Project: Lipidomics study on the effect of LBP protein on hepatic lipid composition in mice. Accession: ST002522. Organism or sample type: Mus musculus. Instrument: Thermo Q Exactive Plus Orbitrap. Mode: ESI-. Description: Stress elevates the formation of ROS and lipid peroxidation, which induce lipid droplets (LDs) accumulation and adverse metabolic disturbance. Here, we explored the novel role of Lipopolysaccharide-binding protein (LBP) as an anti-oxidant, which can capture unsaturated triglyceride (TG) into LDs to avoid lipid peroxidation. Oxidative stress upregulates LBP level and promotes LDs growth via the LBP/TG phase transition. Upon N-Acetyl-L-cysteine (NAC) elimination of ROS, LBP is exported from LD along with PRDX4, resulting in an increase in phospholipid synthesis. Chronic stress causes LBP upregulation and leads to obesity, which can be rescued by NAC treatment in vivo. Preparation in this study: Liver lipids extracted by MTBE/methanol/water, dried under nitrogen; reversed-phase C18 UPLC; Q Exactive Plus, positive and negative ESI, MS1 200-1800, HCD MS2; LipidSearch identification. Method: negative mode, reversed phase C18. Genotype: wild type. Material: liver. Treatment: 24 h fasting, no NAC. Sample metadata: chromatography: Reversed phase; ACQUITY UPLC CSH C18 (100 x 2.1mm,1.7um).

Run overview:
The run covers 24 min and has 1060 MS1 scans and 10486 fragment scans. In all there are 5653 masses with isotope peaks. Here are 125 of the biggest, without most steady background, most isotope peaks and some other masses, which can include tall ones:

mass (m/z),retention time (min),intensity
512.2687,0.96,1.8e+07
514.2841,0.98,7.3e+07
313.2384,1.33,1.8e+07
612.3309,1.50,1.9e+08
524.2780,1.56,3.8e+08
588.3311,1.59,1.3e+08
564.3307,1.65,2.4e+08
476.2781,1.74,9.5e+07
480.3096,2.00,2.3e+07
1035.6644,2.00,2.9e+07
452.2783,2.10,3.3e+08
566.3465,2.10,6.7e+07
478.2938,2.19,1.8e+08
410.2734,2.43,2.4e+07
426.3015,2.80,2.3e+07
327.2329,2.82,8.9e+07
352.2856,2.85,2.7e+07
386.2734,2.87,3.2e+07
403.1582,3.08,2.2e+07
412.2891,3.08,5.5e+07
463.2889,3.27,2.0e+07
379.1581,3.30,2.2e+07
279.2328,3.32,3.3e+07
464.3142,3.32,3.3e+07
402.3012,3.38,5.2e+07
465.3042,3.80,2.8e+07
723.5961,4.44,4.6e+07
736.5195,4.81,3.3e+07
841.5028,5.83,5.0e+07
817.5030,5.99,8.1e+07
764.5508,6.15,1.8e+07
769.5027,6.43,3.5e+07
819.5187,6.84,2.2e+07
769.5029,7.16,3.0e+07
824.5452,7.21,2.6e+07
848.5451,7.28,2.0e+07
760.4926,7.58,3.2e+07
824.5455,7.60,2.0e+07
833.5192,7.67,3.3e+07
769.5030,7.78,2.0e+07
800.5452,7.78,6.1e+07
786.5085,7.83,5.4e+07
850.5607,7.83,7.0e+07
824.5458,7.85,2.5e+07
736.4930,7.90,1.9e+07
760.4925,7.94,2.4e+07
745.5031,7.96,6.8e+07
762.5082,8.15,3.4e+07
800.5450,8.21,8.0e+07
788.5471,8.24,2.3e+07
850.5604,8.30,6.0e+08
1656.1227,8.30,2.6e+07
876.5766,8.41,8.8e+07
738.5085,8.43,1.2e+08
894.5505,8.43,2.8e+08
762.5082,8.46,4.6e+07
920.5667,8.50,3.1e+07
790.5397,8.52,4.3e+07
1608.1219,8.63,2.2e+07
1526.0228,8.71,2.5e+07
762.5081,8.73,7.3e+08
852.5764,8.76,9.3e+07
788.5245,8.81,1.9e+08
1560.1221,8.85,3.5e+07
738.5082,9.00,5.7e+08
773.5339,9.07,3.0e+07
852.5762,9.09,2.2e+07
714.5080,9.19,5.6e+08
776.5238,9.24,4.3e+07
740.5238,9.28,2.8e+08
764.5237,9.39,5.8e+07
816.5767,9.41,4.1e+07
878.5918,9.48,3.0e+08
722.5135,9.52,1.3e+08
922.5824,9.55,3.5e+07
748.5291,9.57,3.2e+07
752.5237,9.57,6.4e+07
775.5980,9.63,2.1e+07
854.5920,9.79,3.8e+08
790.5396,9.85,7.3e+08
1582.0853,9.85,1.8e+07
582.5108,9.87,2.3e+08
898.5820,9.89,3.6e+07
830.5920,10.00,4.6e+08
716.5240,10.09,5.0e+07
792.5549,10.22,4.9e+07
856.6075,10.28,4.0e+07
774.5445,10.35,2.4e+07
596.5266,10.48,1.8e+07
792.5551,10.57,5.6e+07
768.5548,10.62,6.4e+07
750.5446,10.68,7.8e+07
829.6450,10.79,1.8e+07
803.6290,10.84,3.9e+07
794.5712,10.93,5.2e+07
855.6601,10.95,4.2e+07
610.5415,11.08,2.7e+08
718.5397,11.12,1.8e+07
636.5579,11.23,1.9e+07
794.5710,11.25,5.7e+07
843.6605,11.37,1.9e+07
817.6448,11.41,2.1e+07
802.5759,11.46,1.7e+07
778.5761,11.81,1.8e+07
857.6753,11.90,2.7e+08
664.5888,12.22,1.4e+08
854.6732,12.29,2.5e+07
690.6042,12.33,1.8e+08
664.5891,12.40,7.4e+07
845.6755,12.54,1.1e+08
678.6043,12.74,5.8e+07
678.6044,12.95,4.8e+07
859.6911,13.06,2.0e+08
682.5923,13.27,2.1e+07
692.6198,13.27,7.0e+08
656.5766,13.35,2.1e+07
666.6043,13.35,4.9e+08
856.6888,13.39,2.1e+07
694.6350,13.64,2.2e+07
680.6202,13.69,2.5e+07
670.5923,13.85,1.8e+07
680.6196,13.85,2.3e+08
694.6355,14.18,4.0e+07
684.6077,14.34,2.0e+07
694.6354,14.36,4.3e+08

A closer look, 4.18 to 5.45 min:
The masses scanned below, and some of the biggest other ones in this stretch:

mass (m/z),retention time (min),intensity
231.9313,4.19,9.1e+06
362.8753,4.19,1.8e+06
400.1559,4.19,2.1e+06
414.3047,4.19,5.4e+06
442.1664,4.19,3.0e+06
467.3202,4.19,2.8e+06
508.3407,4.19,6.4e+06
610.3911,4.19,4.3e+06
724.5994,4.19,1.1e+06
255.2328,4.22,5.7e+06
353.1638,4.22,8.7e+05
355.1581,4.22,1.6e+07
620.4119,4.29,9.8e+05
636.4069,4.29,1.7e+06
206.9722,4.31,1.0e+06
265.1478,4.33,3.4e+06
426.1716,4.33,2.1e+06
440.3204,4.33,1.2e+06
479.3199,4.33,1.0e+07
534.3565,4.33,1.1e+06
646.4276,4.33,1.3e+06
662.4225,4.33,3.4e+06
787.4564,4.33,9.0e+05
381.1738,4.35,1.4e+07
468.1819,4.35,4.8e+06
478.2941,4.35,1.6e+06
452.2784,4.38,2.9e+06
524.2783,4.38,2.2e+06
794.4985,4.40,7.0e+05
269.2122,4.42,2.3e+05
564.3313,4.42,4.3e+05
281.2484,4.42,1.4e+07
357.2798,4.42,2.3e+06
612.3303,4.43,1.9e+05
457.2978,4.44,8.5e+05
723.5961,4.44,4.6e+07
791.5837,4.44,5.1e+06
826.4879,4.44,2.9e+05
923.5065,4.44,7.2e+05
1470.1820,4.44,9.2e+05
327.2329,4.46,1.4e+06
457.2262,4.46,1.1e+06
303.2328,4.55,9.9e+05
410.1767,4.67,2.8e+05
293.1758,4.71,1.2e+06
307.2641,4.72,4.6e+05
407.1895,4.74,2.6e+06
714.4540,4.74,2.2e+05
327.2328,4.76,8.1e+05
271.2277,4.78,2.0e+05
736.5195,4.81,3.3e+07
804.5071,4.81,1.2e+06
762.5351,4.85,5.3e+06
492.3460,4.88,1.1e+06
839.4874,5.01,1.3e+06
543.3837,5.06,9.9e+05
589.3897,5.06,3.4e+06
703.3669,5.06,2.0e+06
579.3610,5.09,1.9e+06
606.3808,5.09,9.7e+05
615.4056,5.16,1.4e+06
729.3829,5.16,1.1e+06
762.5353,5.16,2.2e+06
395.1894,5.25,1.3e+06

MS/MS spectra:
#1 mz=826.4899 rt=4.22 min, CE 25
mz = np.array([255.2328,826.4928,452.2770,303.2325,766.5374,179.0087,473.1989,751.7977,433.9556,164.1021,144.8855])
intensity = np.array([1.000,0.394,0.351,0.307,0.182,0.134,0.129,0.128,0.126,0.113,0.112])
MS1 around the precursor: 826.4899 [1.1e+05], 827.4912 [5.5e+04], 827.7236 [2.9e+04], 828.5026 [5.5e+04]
Composition C43H73NO12P-; not identified further. Confidence 0.92.
Annotated peaks:
826.4928 precursor
452.2770 C21H43NO7P-
303.2325 C20H31O2-
255.2328 C16H31O2-

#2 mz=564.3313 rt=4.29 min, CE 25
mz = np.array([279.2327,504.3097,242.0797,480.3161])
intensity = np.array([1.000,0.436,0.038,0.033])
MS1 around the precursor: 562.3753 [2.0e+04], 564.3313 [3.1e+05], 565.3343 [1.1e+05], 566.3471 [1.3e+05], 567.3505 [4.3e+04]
LPC 18:2, C26H50NO7P, [M+HCOO]-; lysophosphatidylcholine by its class-specific fragments.
Annotated peaks:
504.3097 C25H47NO7P- (loss of C2H4O2)
279.2327 C18H31O2-

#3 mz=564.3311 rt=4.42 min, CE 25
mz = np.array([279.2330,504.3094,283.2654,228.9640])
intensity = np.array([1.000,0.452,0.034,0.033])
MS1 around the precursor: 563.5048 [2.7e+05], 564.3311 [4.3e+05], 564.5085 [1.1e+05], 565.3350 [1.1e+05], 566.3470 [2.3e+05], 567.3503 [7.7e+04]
lysophosphatidylcholine; LPC 18:2; C26H50NO7P; [M+HCOO]-.
Annotated peaks:
504.3094 C25H47NO7P- (loss of C2H4O2)
279.2330 C18H31O2-

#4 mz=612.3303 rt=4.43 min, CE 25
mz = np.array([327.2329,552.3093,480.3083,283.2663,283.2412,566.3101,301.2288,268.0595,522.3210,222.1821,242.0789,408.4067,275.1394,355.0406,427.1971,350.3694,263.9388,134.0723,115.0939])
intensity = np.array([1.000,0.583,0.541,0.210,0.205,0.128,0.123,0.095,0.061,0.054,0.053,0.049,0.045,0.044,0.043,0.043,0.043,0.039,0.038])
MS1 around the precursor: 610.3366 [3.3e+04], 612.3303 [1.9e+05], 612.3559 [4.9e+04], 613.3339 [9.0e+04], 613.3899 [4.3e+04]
Level 3: LPC 22:6 | C30H50NO7P | [M+HCOO]-. The chain is known only by its carbons and double bonds.
Annotated peaks:
552.3093 C29H47NO7P- (loss of C2H4O2)
480.3083 C23H47NO7P-
327.2329 C22H31O2-
268.0595 C8H15NO7P-
242.0789 C7H17NO6P-

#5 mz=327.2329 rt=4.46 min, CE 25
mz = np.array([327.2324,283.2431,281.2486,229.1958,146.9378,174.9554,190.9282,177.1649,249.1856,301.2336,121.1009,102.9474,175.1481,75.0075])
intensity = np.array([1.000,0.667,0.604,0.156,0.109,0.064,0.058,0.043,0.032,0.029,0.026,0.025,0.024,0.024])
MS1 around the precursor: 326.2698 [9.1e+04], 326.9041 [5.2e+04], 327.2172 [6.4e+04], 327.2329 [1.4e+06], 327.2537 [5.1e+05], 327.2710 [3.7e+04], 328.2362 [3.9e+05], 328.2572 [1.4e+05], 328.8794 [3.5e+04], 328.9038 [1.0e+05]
Composition C22H31O2-; not identified further. May be an in-source fragment. Confidence 0.99.
Annotated peaks:
327.2324 precursor
283.2431 C21H31- (loss of CO2)
249.1856 C16H25O2- (loss of C6H6)
229.1958 C17H25- (loss of C5H6O2)
177.1649 C13H21-

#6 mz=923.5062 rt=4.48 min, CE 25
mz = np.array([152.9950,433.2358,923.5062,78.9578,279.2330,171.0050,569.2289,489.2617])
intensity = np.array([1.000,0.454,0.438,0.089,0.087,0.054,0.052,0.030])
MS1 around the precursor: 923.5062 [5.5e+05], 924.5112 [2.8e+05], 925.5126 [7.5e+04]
DLCL 36:4, CCCCCC=CC=CCCCCCCCCC(=O)OCC(O)COP(=O)(O)OCC(O)COP(=O)(O)OCC(O)COC(=O)CCCCCCCCC=CC=CCCCCC or a close isomer (C45H82O15P2, [M-H]-). Confidence 0.99. Likely class: Glycerophospholipids.
Ranked candidates for C45H82O15P2 [M-H]-:
DLCL 36:4, CCCCCC=CC=CCCCCCCCCC(=O)OCC(O)COP(=O)(O)OCC(O)COP(=O)(O)OCC(O)COC(=O)CCCCCCCCC=CC=CCCCCC, p=0.42
something else, p=0.58
Annotated peaks:
923.5062 precursor
569.2289 C24H43O11P2-
433.2358 C21H38O7P-
279.2330 C18H31O2-
152.9950 C3H6O5P-

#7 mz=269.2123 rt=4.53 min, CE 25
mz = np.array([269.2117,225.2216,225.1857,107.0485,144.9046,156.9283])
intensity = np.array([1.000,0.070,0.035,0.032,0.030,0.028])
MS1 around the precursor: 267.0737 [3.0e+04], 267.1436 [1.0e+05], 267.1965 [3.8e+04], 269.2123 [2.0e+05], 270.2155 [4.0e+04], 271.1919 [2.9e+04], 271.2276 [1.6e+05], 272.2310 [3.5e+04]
Composition C16H29O3-; not identified further. Confidence 0.98.
Annotated peaks:
269.2117 precursor
225.2216 C15H29O- (loss of CO2)
225.1857 C14H25O2- (loss of C2H4O)

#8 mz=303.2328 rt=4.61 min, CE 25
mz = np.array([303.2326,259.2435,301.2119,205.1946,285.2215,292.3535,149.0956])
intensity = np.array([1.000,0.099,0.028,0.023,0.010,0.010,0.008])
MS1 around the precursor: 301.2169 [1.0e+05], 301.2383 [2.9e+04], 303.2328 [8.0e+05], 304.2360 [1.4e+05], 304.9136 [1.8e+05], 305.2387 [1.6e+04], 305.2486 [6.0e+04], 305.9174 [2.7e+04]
Likely formula C20H32O2 ([M-H]-, ion C20H31O2-). This scan alone may not settle the call. Confidence 0.90.
Annotated peaks:
303.2326 precursor
285.2215 C20H29O- (loss of H2O)
259.2435 C19H31- (loss of CO2)

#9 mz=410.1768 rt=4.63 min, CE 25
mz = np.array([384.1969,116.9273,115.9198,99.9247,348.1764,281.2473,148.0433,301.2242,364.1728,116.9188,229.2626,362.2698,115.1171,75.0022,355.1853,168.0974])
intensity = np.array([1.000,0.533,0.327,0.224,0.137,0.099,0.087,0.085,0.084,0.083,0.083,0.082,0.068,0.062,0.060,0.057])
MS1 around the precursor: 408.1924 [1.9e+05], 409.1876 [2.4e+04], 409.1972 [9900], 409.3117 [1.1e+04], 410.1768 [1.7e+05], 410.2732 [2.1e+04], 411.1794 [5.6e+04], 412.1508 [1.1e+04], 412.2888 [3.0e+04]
Reads as iron adduct ion (FeC17H37NO4Cl-). Confidence 0.70.

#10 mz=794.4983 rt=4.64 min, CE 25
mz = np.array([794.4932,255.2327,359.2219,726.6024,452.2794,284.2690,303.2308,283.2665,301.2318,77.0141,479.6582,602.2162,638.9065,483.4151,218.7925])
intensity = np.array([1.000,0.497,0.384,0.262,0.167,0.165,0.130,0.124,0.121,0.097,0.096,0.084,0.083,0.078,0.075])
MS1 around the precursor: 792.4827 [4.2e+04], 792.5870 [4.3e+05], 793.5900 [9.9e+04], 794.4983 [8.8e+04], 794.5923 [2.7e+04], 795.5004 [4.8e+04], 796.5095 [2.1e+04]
Ion formula probably C43H73NO10P-. This scan alone may not settle the call.

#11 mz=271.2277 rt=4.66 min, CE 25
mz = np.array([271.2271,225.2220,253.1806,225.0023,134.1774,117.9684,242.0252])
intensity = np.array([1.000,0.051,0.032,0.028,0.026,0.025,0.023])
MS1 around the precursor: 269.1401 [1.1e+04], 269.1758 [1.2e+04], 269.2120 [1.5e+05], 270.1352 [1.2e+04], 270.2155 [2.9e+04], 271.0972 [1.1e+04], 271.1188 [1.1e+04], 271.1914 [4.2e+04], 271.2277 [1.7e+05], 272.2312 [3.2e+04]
Ion formula probably C16H31O3-.

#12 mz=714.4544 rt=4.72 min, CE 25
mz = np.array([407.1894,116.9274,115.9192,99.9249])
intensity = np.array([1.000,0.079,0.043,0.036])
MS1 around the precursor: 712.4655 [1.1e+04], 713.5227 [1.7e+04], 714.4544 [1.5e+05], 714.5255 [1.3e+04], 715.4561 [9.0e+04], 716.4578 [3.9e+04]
Candidate ion formulas, none certain: C36H64N3O11-, score 0.14. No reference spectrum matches.

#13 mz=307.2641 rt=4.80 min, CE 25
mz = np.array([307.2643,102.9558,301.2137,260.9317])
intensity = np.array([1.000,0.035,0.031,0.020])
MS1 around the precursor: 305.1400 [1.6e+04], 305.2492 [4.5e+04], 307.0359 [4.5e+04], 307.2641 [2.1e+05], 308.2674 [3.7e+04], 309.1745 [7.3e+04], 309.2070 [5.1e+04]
Ion formula probably C20H35O2-. This scan alone may not settle the call.

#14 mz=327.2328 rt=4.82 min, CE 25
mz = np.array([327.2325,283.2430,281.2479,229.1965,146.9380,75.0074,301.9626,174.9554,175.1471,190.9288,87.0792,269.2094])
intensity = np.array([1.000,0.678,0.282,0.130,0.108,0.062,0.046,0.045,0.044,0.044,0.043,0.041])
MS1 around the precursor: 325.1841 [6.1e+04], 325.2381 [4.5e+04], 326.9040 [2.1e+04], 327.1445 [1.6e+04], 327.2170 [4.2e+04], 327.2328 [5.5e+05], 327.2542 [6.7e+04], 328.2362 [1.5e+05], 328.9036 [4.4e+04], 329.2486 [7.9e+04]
Probably FA 22:6, C22H32O2, as [M-H]-. Confidence 0.75.
Annotated peaks:
327.2325 precursor
283.2430 C21H31- (loss of CO2)
229.1965 C17H25- (loss of C5H6O2)

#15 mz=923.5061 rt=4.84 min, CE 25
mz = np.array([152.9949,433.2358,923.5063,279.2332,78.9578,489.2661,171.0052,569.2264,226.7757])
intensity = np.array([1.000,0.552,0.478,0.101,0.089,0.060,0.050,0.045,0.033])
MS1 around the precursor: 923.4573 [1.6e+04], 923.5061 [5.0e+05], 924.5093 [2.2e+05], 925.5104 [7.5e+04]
[M-H]- of *OCC(O)COP(=O)(O)OCC(O)COP(=O)(O)OCC(O)CO* with * = 2 chains, 36:4 in total, C45H82O15P2; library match, given at the level the spectrum supports.
Annotated peaks:
923.5063 precursor
433.2358 C21H38O7P-
279.2332 C18H31O2-
152.9949 C3H6O5P-

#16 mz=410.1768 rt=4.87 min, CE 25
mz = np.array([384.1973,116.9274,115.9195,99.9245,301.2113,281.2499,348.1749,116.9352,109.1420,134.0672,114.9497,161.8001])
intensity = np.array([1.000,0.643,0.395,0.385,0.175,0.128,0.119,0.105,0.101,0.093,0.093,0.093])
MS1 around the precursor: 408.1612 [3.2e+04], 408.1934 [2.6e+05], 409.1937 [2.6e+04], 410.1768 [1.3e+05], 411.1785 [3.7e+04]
Reads as iron adduct ion (FeC17H37NO4Cl-). Confidence 0.70.

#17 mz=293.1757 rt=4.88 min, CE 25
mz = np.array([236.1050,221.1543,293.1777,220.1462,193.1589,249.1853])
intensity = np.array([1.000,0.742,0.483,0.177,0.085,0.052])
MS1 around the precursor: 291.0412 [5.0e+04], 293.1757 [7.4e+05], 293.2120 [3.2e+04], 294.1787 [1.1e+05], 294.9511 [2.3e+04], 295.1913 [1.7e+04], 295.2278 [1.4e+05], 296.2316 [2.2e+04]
Composition C17H25O4-; not identified further. Confidence 1.00.
Annotated peaks:
293.1777 precursor
249.1853 C16H25O2- (loss of CO2)
236.1050 C13H16O4-•
221.1543 C14H21O2- (loss of C3H4O2)
220.1462 C14H20O2-•
193.1589 C13H21O-

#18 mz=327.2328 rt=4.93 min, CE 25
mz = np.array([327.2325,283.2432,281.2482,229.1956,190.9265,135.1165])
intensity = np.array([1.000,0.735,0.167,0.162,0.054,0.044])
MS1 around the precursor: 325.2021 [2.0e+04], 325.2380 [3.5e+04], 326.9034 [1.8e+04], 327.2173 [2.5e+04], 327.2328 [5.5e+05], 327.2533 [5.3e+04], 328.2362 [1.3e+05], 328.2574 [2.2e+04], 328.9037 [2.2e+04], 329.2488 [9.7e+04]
Composition C22H31O2-; not identified further. May be an in-source fragment. Confidence 0.99.
Annotated peaks:
327.2325 precursor
283.2432 C21H31- (loss of CO2)
229.1956 C17H25- (loss of C5H6O2)

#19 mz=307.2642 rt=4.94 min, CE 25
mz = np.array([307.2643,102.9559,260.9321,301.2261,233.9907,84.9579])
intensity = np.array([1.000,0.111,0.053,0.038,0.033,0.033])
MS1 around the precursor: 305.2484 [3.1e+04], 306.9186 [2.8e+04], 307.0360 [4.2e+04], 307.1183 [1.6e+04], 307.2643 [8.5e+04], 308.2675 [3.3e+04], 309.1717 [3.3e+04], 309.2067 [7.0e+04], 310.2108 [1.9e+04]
Ion formula probably C20H35O2-. The spectrum may be mixed.

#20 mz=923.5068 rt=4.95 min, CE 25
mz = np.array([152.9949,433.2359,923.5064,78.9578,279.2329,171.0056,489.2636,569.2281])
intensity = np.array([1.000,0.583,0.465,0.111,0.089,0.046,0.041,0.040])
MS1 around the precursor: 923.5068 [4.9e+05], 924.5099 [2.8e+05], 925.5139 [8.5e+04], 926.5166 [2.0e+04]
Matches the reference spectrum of *OCC(O)COP(=O)(O)OCC(O)COP(=O)(O)OCC(O)CO* with * = 2 chains, 36:4 in total: C45H82O15P2, ion [M-H]-.
Annotated peaks:
923.5064 precursor
489.2636 C31H37O5-
433.2359 C21H38O7P-
279.2329 C18H31O2-
171.0056 C3H8O6P-
152.9949 C3H6O5P-

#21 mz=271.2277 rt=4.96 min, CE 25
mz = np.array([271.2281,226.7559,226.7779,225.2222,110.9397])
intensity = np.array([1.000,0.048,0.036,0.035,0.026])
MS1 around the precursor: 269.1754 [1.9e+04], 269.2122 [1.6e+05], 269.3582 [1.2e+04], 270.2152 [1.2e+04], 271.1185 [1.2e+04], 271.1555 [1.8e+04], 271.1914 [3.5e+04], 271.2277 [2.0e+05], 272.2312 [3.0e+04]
Ion formula probably C16H31O3-.

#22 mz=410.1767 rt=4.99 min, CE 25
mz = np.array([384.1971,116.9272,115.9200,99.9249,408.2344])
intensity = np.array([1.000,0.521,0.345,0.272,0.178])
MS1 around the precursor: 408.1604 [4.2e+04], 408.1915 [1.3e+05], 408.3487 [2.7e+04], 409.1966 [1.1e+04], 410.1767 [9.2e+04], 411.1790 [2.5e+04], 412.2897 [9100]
Reads as iron adduct ion (FeC17H37NO4Cl-). Confidence 0.70.

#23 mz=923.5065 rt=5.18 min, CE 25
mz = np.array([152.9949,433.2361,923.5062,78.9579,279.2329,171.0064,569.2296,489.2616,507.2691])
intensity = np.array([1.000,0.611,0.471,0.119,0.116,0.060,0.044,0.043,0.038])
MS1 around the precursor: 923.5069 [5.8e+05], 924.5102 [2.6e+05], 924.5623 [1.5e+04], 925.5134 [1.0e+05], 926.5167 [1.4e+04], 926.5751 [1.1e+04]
[M-H]- of *OCC(O)COP(=O)(O)OCC(O)COP(=O)(O)OCC(O)CO* with * = 2 chains, 36:4 in total, C45H82O15P2; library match, given at the level the spectrum supports. Only the total of carbons and double bonds is known.
Annotated peaks:
923.5062 precursor
507.2691 C38H35O-
489.2616 C24H42O8P-
433.2361 C21H38O7P-
279.2329 C18H31O2-
171.0064 C3H8O6P-
152.9949 C3H6O5P-

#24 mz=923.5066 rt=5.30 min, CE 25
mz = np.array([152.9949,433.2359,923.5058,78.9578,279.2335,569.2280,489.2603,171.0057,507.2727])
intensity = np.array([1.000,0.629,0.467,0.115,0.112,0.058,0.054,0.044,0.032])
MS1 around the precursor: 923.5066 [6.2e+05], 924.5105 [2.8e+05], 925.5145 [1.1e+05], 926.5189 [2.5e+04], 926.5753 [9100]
Lipid *OCC(O)COP(=O)(O)OCC(O)COP(=O)(O)OCC(O)CO* with * = 2 chains, 36:4 in total (C45H82O15P2, [M-H]-), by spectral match.
Annotated peaks:
923.5058 precursor
507.2727 C24H44O9P-
433.2359 C21H38O7P-
279.2335 C18H31O2-
171.0057 C3H8O6P-
152.9949 C3H6O5P-

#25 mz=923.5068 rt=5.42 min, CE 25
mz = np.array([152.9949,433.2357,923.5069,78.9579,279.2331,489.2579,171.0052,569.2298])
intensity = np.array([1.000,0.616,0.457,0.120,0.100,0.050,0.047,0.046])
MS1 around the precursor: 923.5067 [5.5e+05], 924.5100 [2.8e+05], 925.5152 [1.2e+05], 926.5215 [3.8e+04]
*OCC(O)COP(=O)(O)OCC(O)COP(=O)(O)OCC(O)CO* with * = 2 chains, 36:4 in total, C45H82O15P2, [M-H]- (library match). Sum composition; the individual chains are not resolved.
Annotated peaks:
923.5069 precursor
489.2579 C38H33-
433.2357 C21H38O7P-
279.2331 C18H31O2-
152.9949 C3H6O5P-

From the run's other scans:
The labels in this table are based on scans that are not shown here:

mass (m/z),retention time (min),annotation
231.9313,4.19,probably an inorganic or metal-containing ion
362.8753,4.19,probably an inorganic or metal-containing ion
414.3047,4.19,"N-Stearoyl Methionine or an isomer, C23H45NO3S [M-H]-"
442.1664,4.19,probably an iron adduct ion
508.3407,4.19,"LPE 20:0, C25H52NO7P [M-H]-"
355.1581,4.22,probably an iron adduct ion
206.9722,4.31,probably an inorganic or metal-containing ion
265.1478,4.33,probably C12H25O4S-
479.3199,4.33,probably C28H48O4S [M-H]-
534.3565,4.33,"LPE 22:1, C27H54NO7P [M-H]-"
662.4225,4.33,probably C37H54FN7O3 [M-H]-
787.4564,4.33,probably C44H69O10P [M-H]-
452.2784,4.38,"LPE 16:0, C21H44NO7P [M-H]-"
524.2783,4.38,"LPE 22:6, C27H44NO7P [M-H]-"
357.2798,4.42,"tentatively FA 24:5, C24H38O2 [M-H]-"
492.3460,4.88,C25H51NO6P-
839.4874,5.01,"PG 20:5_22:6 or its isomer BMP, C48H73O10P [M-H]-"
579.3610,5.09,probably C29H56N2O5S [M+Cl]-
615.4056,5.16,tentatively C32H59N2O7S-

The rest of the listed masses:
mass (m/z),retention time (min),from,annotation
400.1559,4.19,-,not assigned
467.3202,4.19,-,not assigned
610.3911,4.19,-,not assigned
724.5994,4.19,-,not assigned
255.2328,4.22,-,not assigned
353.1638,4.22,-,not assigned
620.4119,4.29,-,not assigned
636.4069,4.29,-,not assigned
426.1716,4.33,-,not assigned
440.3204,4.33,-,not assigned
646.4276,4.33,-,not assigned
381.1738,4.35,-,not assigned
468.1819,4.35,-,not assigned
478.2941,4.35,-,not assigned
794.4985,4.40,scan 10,tentatively C43H73NO10P-
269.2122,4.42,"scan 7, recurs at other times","C16H29O3- (perhaps background, or a peak's tail)"
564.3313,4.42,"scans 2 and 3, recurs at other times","LPC 18:2, C26H50NO7P [M+HCOO]- (perhaps background, or a peak's tail)"
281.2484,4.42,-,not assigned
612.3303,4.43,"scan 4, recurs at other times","LPC 22:6, C30H50NO7P [M+HCOO]- (perhaps background, or a peak's tail)"
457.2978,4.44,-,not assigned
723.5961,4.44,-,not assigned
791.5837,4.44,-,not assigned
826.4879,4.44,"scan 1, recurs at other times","C43H73NO12P- (perhaps background, or a peak's tail)"
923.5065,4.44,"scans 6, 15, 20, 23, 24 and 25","DLCL 36:4 or an isomer, C45H82O15P2 [M-H]-"
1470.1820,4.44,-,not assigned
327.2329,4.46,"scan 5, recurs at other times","C22H31O2- (perhaps background, or a peak's tail)"
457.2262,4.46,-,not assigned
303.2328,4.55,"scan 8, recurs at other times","probably C20H32O2 [M-H]- (perhaps background, or a peak's tail)"
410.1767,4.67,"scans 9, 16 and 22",probably an iron adduct ion
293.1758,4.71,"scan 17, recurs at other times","C17H25O4- (perhaps background, or a peak's tail)"
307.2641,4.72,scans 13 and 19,tentatively C20H35O2-
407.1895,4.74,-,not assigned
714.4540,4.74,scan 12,not assigned
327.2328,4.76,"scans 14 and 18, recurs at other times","likely FA 22:6, C22H32O2 [M-H]- (perhaps background, or a peak's tail)"
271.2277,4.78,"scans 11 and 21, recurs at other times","tentatively C16H31O3- (perhaps background, or a peak's tail)"
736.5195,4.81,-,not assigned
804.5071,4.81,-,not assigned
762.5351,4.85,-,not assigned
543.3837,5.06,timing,probably [M-H]- of the molecule that gives 579.3610 (C29H56N2O5S)
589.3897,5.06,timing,probably [M+HCOO]- of the molecule that gives 579.3610 (C29H56N2O5S)
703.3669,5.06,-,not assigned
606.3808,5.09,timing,probably [M+NO3]- of the molecule that gives 579.3610 (C29H56N2O5S)
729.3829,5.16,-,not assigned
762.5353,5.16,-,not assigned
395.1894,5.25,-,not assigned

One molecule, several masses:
- At 5.09 min, 4 masses probably come from one molecule, C29H56N2O5S: 579.3610 [M+Cl]-, 543.3837 [M-H]-, 589.3897 [M+HCOO]- and 606.3808 [M+NO3]-.